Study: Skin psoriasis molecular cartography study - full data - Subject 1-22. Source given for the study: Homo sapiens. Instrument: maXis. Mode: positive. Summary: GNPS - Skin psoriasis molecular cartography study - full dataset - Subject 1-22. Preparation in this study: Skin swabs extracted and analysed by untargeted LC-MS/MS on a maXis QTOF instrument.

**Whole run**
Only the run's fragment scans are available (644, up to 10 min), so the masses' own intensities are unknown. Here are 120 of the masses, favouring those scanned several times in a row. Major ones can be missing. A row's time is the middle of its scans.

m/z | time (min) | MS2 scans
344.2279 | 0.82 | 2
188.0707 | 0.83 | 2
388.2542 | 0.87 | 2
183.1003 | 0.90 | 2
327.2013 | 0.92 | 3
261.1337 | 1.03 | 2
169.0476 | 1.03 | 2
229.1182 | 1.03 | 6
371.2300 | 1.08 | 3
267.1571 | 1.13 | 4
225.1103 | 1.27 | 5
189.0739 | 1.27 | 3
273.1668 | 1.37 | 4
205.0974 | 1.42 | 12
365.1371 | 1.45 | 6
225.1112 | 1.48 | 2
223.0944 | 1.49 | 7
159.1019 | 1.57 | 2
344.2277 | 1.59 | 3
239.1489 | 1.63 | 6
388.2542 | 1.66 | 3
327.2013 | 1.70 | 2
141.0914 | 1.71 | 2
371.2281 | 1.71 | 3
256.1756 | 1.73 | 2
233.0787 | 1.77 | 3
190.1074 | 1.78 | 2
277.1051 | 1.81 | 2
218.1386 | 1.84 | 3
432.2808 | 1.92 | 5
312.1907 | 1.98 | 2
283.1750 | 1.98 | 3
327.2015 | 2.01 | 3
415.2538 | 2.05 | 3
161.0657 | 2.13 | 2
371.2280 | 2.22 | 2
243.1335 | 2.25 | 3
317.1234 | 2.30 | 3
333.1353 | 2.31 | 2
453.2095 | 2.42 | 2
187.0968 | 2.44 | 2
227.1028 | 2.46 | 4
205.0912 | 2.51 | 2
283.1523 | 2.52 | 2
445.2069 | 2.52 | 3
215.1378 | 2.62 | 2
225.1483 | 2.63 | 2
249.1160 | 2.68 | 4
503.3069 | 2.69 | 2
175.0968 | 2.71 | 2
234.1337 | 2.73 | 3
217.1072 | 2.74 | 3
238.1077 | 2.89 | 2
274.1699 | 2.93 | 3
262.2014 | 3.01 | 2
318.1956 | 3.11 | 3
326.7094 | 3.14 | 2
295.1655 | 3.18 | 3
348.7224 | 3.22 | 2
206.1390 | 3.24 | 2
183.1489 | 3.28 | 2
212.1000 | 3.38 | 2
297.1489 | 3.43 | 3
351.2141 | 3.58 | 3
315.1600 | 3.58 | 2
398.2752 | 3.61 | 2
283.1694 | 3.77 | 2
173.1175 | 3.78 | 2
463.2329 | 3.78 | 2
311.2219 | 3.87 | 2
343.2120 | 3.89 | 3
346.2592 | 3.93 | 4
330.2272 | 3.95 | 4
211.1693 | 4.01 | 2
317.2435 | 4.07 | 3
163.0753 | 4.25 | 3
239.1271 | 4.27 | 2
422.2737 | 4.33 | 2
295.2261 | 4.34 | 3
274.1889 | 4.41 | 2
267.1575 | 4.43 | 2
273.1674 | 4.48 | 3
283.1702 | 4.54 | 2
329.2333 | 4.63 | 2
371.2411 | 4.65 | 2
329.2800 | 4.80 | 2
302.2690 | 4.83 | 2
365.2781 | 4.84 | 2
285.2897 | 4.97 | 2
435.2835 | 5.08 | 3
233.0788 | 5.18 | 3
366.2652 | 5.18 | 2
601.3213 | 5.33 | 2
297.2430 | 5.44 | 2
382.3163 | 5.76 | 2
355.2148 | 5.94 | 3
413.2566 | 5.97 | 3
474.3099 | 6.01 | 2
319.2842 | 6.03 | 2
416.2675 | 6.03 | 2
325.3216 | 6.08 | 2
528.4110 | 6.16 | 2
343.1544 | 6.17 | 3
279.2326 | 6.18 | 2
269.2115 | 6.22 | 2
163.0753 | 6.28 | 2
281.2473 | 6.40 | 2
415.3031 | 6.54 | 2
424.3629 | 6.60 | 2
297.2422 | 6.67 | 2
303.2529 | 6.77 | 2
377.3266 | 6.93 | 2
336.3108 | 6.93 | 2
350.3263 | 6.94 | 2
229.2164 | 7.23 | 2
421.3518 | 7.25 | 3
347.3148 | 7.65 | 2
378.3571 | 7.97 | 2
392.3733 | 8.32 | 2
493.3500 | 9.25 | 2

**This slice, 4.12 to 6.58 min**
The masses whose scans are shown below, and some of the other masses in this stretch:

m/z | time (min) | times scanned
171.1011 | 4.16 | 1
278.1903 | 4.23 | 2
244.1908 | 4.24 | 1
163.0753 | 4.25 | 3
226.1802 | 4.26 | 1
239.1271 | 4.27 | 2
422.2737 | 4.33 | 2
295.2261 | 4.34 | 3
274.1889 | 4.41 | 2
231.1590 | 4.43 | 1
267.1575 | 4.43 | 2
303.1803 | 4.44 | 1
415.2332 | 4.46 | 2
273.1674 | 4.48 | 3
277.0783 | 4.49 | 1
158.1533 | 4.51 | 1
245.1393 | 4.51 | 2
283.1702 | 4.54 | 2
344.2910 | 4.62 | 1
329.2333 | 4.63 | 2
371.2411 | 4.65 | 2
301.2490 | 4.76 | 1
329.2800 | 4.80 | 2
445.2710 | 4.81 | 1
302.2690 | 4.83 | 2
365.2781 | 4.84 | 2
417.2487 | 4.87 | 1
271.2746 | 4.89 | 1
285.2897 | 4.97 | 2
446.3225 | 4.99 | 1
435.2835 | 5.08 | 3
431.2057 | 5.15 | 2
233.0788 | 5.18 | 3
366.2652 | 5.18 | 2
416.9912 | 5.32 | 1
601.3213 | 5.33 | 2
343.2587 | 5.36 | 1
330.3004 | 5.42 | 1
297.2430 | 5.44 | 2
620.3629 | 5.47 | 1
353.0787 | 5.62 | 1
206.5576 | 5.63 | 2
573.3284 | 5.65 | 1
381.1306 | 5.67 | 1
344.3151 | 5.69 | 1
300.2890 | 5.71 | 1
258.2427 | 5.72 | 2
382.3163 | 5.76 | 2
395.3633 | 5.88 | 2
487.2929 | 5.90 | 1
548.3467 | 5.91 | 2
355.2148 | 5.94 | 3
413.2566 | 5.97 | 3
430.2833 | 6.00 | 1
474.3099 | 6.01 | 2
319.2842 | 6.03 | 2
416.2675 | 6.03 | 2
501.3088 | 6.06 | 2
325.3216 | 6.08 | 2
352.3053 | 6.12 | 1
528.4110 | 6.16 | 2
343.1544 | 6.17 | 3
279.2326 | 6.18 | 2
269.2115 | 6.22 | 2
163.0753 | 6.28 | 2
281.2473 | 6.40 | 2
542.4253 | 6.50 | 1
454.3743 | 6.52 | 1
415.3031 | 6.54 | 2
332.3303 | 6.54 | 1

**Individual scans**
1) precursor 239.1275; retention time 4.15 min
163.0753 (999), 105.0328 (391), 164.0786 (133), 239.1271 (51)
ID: Likely formula C13H18O4 ([M+H]+, ion C13H19O4+). Estimated probability 1.00.
Fragment ions:
  105.0328 = C7H5O+
  163.0753 = C10H11O2+
  239.1271 = C13H19O4+ (precursor)

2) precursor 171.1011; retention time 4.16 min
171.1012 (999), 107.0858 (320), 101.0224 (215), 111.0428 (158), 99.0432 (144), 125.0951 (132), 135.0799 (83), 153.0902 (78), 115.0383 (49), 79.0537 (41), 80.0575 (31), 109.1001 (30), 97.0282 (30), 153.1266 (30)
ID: Likely formula C9H14O3 ([M+H]+, ion C9H15O3+). Estimated probability 0.93.
Fragment ions:
  79.0537 = C6H7+
  97.0282 = C5H5O2+
  99.0432 = C5H7O2+
  101.0224 = C4H5O3+
  107.0858 = C8H11+
  109.1001 = C8H13+
  115.0383 = C5H7O3+
  125.0951 = C8H13O+
  135.0799 = C9H11O+
  153.0902 = C9H13O2+
  171.1012 = C9H15O3+ (precursor)

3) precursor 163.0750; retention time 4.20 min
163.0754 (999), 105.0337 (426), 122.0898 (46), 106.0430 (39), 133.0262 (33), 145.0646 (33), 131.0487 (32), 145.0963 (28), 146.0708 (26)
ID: The ion is C10H11O2+. May be an in-source fragment. Estimated probability 0.97.
Fragment ions:
  105.0337 = C7H5O+
  131.0487 = C9H7O+
  145.0646 = C10H9O+
  163.0754 = C10H11O2+ (precursor)

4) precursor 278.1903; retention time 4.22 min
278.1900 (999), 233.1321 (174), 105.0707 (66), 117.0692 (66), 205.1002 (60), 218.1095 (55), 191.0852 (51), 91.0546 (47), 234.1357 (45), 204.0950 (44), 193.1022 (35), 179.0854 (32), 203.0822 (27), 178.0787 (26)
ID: The ion is C20H24N+. Estimated probability 1.00.
Fragment ions:
  91.0546 = C7H7+
  105.0707 = C8H9+
  117.0692 = C9H9+
  178.0787 = C14H10+•
  179.0854 = C14H11+
  191.0852 = C15H11+
  193.1022 = C15H13+
  204.0950 = C16H12+•
  205.1002 = C16H13+
  218.1095 = C17H14+•
  233.1321 = C18H17+
  278.1900 = C20H24N+ (precursor)

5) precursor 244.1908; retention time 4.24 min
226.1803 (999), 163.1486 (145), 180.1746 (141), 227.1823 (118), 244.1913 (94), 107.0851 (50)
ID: Likely formula C13H25NO3 ([M+H]+, ion C13H26NO3+). Estimated probability 0.96.
Fragment ions:
  107.0851 = C8H11+
  163.1486 = C12H19+
  180.1746 = C12H22N+
  226.1803 = C13H24NO2+
  244.1913 = C13H26NO3+ (precursor)

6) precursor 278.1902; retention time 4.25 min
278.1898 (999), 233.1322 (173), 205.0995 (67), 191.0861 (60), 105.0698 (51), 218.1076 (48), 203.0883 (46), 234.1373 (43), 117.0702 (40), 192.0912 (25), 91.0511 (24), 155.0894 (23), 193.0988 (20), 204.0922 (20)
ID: The ion is C20H24N+. Estimated probability 1.00.
Fragment ions:
  105.0698 = C8H9+
  117.0702 = C9H9+
  191.0861 = C15H11+
  218.1076 = C17H14+•
  233.1322 = C18H17+
  278.1898 = C20H24N+ (precursor)

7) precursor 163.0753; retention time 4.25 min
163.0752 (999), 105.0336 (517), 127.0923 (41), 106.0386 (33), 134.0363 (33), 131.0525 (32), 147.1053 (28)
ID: The ion is C10H11O2+. Estimated probability 1.00.
Possible structures (probability):
  Allyl benzoate, C=CCOC(=O)c1ccccc1 as [M+H]+ (0.21)
  Benzoylacetone, CC(=O)CC(=O)c1ccccc1 as [M+H]+ (0.11)
  3-hydroxypropyl benzoate, O=C(OCCCO)c1ccccc1 as [M+H-H2O]+ (0.06)
  something else (0.62)
Fragment ions:
  105.0336 = C7H5O+
  163.0752 = C10H11O2+ (precursor)

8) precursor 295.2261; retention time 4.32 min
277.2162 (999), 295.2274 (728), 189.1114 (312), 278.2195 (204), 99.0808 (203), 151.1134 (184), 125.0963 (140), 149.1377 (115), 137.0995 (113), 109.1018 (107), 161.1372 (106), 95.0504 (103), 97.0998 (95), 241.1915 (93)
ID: The ion is C18H31O3+. Estimated probability 1.00.
Fragment ions:
  95.0504 = C6H7O+
  99.0808 = C6H11O+
  109.1018 = C8H13+
  125.0963 = C8H13O+
  277.2162 = C18H29O2+
  295.2274 = C18H31O3+ (precursor)

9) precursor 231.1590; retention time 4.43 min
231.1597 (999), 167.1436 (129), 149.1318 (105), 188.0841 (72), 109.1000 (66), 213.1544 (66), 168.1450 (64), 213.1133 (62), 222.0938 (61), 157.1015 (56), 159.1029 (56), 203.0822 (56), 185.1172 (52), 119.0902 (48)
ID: Likely formula C12H22O4 ([M+H]+, ion C12H23O4+).

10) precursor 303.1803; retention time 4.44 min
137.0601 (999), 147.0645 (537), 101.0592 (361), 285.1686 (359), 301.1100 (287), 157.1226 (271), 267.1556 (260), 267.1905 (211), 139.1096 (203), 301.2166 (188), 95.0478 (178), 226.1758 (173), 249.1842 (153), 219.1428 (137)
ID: Tentative composition C15H27O6+.

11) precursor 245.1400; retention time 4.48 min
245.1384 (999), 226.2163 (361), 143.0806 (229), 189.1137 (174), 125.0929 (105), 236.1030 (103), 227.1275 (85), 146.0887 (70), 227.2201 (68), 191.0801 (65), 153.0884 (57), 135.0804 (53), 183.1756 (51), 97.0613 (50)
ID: Tentative composition C12H21O5+. A better scan would help confirm this.

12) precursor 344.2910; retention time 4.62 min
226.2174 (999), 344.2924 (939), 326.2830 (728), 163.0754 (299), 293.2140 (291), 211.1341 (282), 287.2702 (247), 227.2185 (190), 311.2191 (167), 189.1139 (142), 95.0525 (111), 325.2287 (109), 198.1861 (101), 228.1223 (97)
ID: Tentative formulas, best first: C18H38N3O3+, score 0.84. The first would be C18H37N3O3 as [M+H]+. Under C18H38N3O3+: assigned product ions: 326.2830 C18H36N3O2+, 287.2702 C16H35N2O2+, 226.2174 C14H28NO+, 198.1861 C12H24NO+, 163.0754 C10H11O2+.

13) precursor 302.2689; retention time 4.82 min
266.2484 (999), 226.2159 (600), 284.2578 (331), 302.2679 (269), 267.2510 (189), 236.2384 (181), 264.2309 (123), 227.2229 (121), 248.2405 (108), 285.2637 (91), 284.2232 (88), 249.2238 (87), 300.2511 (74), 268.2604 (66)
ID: Likely formula C17H35NO3 ([M+H]+, ion C17H36NO3+). Estimated probability 0.92.
Possible structures for C17H35NO3 [M+H]+ (probability):
  2-(hydroxymethyl)-6-undecylpiperidine-3,4-diol, CCCCCCCCCCCC1CC(O)C(O)C(CO)N1 (0.07)
  2-dodecyl-5-(hydroxymethyl)pyrrolidine-3,4-diol, CCCCCCCCCCCCC1NC(CO)C(O)C1O (0.06)
  something else (0.87)
Fragment ions:
  226.2159 = C14H28NO+
  236.2384 = C16H30N+
  266.2484 = C17H32NO+
  284.2578 = C17H34NO2+
  302.2679 = C17H36NO3+ (precursor)

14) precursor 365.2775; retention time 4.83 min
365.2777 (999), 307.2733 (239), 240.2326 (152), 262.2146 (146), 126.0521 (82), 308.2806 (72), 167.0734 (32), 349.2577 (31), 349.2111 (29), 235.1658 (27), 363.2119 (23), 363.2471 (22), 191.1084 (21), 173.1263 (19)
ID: Lauramidopropyl betaine, CCCCCCCCCCCC(=O)NCCC[N+](C)(C)CC(=O)[O-] or a close isomer (C19H38N2O3, [M+Na]+). Estimated probability 1.00.
Fragment ions:
  126.0521 = C4H9NNaO2+
  235.1658 = C13H24NaO2+
  240.2326 = C15H30NO+
  262.2146 = C15H29NNaO+
  365.2777 = C19H38N2NaO3+ (precursor)

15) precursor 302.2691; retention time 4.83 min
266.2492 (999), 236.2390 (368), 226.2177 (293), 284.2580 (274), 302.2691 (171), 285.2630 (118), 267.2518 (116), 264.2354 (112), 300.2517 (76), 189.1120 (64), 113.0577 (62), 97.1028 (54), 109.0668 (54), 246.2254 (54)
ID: Likely formula C17H35NO3 ([M+H]+, ion C17H36NO3+). Estimated probability 0.90.
Possible structures for C17H35NO3 [M+H]+ (probability):
  2-(hydroxymethyl)-6-undecylpiperidine-3,4-diol, CCCCCCCCCCCC1CC(O)C(O)C(CO)N1 (0.07)
  2-dodecyl-5-(hydroxymethyl)pyrrolidine-3,4-diol, CCCCCCCCCCCCC1NC(CO)C(O)C1O (0.06)
  something else (0.87)
Fragment ions:
  226.2177 = C14H28NO+
  236.2390 = C16H30N+
  266.2492 = C17H32NO+
  284.2580 = C17H34NO2+
  302.2691 = C17H36NO3+ (precursor)

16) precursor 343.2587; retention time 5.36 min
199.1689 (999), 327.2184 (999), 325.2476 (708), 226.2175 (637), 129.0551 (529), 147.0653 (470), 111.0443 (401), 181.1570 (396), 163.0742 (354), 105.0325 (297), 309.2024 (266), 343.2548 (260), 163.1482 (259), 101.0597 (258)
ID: Tentative composition C18H35N2O4+. Estimated probability 0.57.
Fragment ions:
  101.0597 = C5H9O2+
  105.0325 = C7H5O+
  111.0443 = C6H7O2+
  129.0551 = C6H9O3+
  147.0653 = C6H11O4+
  163.0742 = C10H11O2+
  163.1482 = C12H19+
  199.1689 = C12H23O2+
  226.2175 = C14H28NO+
  325.2476 = C18H33N2O3+

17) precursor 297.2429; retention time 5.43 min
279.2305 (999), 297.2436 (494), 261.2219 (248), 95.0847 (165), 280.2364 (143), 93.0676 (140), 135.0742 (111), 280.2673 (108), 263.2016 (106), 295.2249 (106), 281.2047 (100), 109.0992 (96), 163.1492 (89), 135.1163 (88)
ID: The ion is C18H33O3+. Estimated probability 0.99.
Fragment ions:
  95.0847 = C7H11+
  135.1163 = C10H15+
  163.1492 = C12H19+
  261.2219 = C18H29O+
  263.2016 = C17H27O2+
  279.2305 = C18H31O2+
  297.2436 = C18H33O3+ (precursor)

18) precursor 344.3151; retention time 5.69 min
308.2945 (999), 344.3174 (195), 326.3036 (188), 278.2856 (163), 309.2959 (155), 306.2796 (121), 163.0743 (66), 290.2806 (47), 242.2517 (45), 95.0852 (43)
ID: Likely formula C20H41NO3 ([M+H]+, ion C20H42NO3+). Estimated probability 0.96.
Fragment ions:
  95.0852 = C7H11+
  278.2856 = C19H36N+
  308.2945 = C20H38NO+
  326.3036 = C20H40NO2+
  344.3174 = C20H42NO3+ (precursor)

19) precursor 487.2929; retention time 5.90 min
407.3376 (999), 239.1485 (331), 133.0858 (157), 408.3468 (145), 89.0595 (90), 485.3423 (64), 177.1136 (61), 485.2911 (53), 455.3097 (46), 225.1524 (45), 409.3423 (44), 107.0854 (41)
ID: [M+H]+ of C22H46O9S; probably C12-alkyl-5-ethoxy-sulfate, CCCCCCCCCCCCOCCOCCOCCOCCOCCOS(=O)(=O)O or a near isomer. Estimated probability 0.72.
Fragment ions:
  89.0595 = C4H9O2+
  107.0854 = C8H11+
  133.0858 = C6H13O3+
  177.1136 = C8H17O4+
  407.3376 = C22H47O6+

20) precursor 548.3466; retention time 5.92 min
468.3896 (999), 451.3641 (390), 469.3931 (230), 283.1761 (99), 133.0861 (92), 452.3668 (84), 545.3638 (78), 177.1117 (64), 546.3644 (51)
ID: Tentative composition C24H54NO10S+.

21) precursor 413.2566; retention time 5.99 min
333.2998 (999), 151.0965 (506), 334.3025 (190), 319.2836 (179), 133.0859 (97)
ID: Likely formula C19H40O7S ([M+H]+, ion C19H41O7S+). Estimated probability 0.95.
Possible structures for C19H40O7S [M+H]+ (probability):
  2-[2-(2-tridecoxyethoxy)ethoxy]ethyl hydrogen sulfate, CCCCCCCCCCCCCOCCOCCOCCOS(=O)(=O)O (0.48)
  something else (0.52)
Fragment ions:
  133.0859 = C6H13O3+
  151.0965 = C6H15O4+
  319.2836 = C18H39O4+
  333.2998 = C19H41O4+

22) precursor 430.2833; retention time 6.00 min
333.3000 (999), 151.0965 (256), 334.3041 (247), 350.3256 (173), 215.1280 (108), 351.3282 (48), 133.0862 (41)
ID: Elutes with scan 21, and together they fit one molecule, C19H40O7S, as [M+H]+ there and [M+NH4]+ here. [M+NH4]+ of C19H40O7S; a weak lead is 2-[2-(2-tridecoxyethoxy)ethoxy]ethyl hydrogen sulfate, CCCCCCCCCCCCCOCCOCCOCCOS(=O)(=O)O or something close to it. Estimated probability 0.64.
Fragment ions:
  133.0862 = C6H13O3+
  151.0965 = C6H15O4+
  215.1280 = C11H19O4+
  333.3000 = C19H41O4+

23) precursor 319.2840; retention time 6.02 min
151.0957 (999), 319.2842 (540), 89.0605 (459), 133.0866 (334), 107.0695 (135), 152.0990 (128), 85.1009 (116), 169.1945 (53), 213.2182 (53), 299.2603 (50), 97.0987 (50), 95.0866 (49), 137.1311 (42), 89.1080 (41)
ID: The ion is C18H39O4+. Estimated probability 0.99.
Fragment ions:
  85.1009 = C6H13+
  95.0866 = C7H11+
  107.0695 = C4H11O3+
  151.0957 = C6H15O4+
  169.1945 = C12H25+
  319.2842 = C18H39O4+ (precursor)

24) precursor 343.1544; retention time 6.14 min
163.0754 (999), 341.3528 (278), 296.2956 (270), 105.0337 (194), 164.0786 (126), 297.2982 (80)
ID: Di(propylene glycol) dibenzoate, CC(COCC(C)OC(=O)c1ccccc1)OC(=O)c1ccccc1 or a close isomer (C20H22O5, [M+H]+). Estimated probability 0.92.
Possible structures for C20H22O5 [M+H]+ (probability):
  Di(propylene glycol) dibenzoate, CC(COCC(C)OC(=O)c1ccccc1)OC(=O)c1ccccc1 (0.44)
  2-(2-benzoyloxypropoxy)propyl benzoate, CC(COC(=O)c1ccccc1)OCC(C)OC(=O)c1ccccc1 (0.17)
  2-(1-benzoyloxypropan-2-yloxy)propyl benzoate, CC(COC(=O)c1ccccc1)OC(C)COC(=O)c1ccccc1 (0.10)
  3-(3-benzoyloxypropoxy)propyl benzoate, O=C(OCCCOCCCOC(=O)c1ccccc1)c1ccccc1 (0.07)
  something else (0.22)
Fragment ions:
  105.0337 = C7H5O+
  163.0754 = C10H11O2+

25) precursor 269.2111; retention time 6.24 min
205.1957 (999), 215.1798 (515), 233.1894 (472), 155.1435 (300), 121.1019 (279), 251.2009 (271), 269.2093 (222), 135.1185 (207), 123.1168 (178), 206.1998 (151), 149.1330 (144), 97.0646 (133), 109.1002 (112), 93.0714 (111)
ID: The ion is C16H29O3+. Estimated probability 0.99.
Fragment ions:
  97.0646 = C6H9O+
  109.1002 = C8H13+
  121.1019 = C9H13+
  123.1168 = C9H15+
  149.1330 = C11H17+
  155.1435 = C10H19O+
  205.1957 = C15H25+
  215.1798 = C16H23+
  233.1894 = C16H25O+
  251.2009 = C16H27O2+
  269.2093 = C16H29O3+ (precursor)

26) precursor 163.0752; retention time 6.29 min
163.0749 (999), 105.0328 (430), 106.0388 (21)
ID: The ion is C10H11O2+. May be an in-source fragment. Estimated probability 0.92.
Fragment ions:
  105.0328 = C7H5O+
  163.0749 = C10H11O2+ (precursor)

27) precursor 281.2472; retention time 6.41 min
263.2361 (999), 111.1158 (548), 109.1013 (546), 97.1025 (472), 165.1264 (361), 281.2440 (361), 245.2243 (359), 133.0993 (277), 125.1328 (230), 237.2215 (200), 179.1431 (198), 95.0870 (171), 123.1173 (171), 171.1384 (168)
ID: The ion is C18H33O2+. Estimated probability 1.00.
Fragment ions:
  97.1025 = C7H13+
  109.1013 = C8H13+
  111.1158 = C8H15+
  123.1173 = C9H15+
  125.1328 = C9H17+
  165.1264 = C11H17O+
  171.1384 = C10H19O2+
  179.1431 = C12H19O+
  237.2215 = C16H29O+
  263.2361 = C18H31O+

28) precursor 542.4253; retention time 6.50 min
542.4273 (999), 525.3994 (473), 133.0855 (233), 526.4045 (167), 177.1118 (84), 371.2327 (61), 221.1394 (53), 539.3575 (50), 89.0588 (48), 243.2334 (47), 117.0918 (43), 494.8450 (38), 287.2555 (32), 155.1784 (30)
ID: Likely formula C27H56O9 ([M+NH4]+, ion C27H60NO9+). Estimated probability 0.91.
Possible structures for C27H56O9 [M+NH4]+ (probability):
  CCCCCCCCCCCOCCOCCOCCOCCOCCOCCOCCOCCO (0.47)
  something else (0.53)
Fragment ions:
  89.0588 = C4H9O2+
  117.0918 = C6H13O2+
  133.0855 = C6H13O3+
  155.1784 = C11H23+
  177.1118 = C8H17O4+
  221.1394 = C10H21O5+
  243.2334 = C15H31O2+
  525.3994 = C27H57O9+
  542.4273 = C27H60NO9+ (precursor)

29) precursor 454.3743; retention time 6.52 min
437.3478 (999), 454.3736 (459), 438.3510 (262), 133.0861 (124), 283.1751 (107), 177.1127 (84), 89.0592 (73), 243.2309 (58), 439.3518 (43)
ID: Likely formula C23H48O7 ([M+NH4]+, ion C23H52NO7+). Estimated probability 0.98. Likely class: Organooxygen compounds.
Possible structures for C23H48O7 [M+NH4]+ (probability):
  CCCCCCCCCCCOCCOCCOCCOCCOCCOCCO (0.50)
  something else (0.50)
Fragment ions:
  89.0592 = C4H9O2+
  133.0861 = C6H13O3+
  177.1127 = C8H17O4+
  243.2309 = C15H31O2+
  283.1751 = C12H27O7+
  437.3478 = C23H49O7+
  454.3736 = C23H52NO7+ (precursor)

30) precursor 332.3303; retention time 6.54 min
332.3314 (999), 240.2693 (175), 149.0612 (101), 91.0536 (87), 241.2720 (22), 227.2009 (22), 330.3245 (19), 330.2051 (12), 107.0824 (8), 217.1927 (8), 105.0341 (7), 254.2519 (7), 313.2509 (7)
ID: The ion is C23H42N+. Estimated probability 1.00. Likely class: Benzene and substituted derivatives.
Fragment ions:
  91.0536 = C7H7+
  240.2693 = C16H34N+
  332.3314 = C23H42N+ (precursor)

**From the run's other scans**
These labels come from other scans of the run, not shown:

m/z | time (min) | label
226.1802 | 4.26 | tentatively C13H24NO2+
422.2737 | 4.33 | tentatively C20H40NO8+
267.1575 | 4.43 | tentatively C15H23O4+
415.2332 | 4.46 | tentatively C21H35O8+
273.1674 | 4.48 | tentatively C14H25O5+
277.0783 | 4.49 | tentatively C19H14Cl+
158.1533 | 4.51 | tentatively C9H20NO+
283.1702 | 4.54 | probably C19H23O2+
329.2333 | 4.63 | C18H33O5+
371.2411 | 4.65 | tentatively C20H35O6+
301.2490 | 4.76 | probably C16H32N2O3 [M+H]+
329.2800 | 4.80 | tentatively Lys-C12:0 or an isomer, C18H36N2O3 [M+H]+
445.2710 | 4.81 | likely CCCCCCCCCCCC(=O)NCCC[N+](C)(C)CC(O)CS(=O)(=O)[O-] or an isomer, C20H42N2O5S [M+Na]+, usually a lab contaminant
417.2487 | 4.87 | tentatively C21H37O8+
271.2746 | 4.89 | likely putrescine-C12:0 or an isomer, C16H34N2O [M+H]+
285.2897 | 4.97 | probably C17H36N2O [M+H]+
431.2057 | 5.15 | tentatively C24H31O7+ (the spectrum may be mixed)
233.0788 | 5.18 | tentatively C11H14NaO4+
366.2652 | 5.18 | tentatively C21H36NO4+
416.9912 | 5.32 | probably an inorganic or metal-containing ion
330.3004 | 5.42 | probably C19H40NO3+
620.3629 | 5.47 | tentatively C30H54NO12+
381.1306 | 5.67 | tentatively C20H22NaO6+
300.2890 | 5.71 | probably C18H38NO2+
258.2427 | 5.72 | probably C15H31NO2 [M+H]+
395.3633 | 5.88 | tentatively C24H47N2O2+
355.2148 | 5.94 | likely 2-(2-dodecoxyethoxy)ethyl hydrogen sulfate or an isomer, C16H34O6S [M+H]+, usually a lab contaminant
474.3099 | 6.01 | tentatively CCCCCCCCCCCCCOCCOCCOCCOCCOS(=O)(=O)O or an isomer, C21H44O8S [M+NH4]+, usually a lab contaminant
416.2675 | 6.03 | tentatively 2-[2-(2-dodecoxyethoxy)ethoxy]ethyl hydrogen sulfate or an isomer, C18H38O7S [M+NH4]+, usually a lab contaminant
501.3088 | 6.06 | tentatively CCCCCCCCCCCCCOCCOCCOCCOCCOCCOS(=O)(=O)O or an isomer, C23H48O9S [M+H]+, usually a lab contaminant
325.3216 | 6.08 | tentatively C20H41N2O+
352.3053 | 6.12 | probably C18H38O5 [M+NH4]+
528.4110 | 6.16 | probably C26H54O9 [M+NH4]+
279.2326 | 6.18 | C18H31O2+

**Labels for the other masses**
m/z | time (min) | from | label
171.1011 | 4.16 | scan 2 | probably C9H14O3 [M+H]+
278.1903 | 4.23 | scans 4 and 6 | C20H24N+
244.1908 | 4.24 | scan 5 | probably C13H25NO3 [M+H]+
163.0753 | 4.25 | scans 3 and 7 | C10H11O2+
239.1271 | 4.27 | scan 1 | probably C13H18O4 [M+H]+
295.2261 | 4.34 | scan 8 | C18H31O3+
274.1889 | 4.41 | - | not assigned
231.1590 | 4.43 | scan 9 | probably C12H22O4 [M+H]+
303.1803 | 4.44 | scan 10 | tentatively C15H27O6+
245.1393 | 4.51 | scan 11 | tentatively C12H21O5+
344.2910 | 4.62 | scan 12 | not assigned
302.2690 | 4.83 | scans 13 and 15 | probably C17H35NO3 [M+H]+
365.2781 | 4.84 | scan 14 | Lauramidopropyl betaine or an isomer, C19H38N2O3 [M+Na]+, usually a lab contaminant
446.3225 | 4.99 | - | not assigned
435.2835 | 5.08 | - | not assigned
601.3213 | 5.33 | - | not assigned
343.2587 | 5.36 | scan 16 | tentatively C18H35N2O4+
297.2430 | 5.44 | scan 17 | C18H33O3+
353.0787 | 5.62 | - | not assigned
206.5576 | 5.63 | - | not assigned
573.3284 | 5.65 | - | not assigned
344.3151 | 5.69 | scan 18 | probably C20H41NO3 [M+H]+
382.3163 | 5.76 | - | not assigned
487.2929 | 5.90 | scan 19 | likely C12-alkyl-5-ethoxy-sulfate or an isomer, C22H46O9S [M+H]+, usually a lab contaminant
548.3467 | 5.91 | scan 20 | tentatively C24H54NO10S+
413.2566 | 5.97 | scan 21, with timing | probably [M+H]+ of the molecule that gives 430.2833 (C19H40O7S), usually a lab contaminant
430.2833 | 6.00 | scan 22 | tentatively 2-[2-(2-tridecoxyethoxy)ethoxy]ethyl hydrogen sulfate or an isomer, C19H40O7S [M+NH4]+, usually a lab contaminant
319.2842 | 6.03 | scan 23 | C18H39O4+
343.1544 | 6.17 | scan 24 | Di(propylene glycol) dibenzoate or an isomer, C20H22O5 [M+H]+, usually a lab contaminant
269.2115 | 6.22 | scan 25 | C16H29O3+
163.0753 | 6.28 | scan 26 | C10H11O2+
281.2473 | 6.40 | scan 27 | C18H33O2+
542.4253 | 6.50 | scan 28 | probably C27H56O9 [M+NH4]+
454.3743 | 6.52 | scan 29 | probably C23H48O7 [M+NH4]+
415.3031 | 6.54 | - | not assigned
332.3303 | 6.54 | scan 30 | C23H42N+

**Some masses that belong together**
- At 6.00 min, 2 masses probably come from one molecule, tentatively 2-[2-(2-tridecoxyethoxy)ethoxy]ethyl hydrogen sulfate or an isomer (C19H40O7S), usually a lab contaminant: 430.2833 [M+NH4]+ and 413.2566 [M+H]+.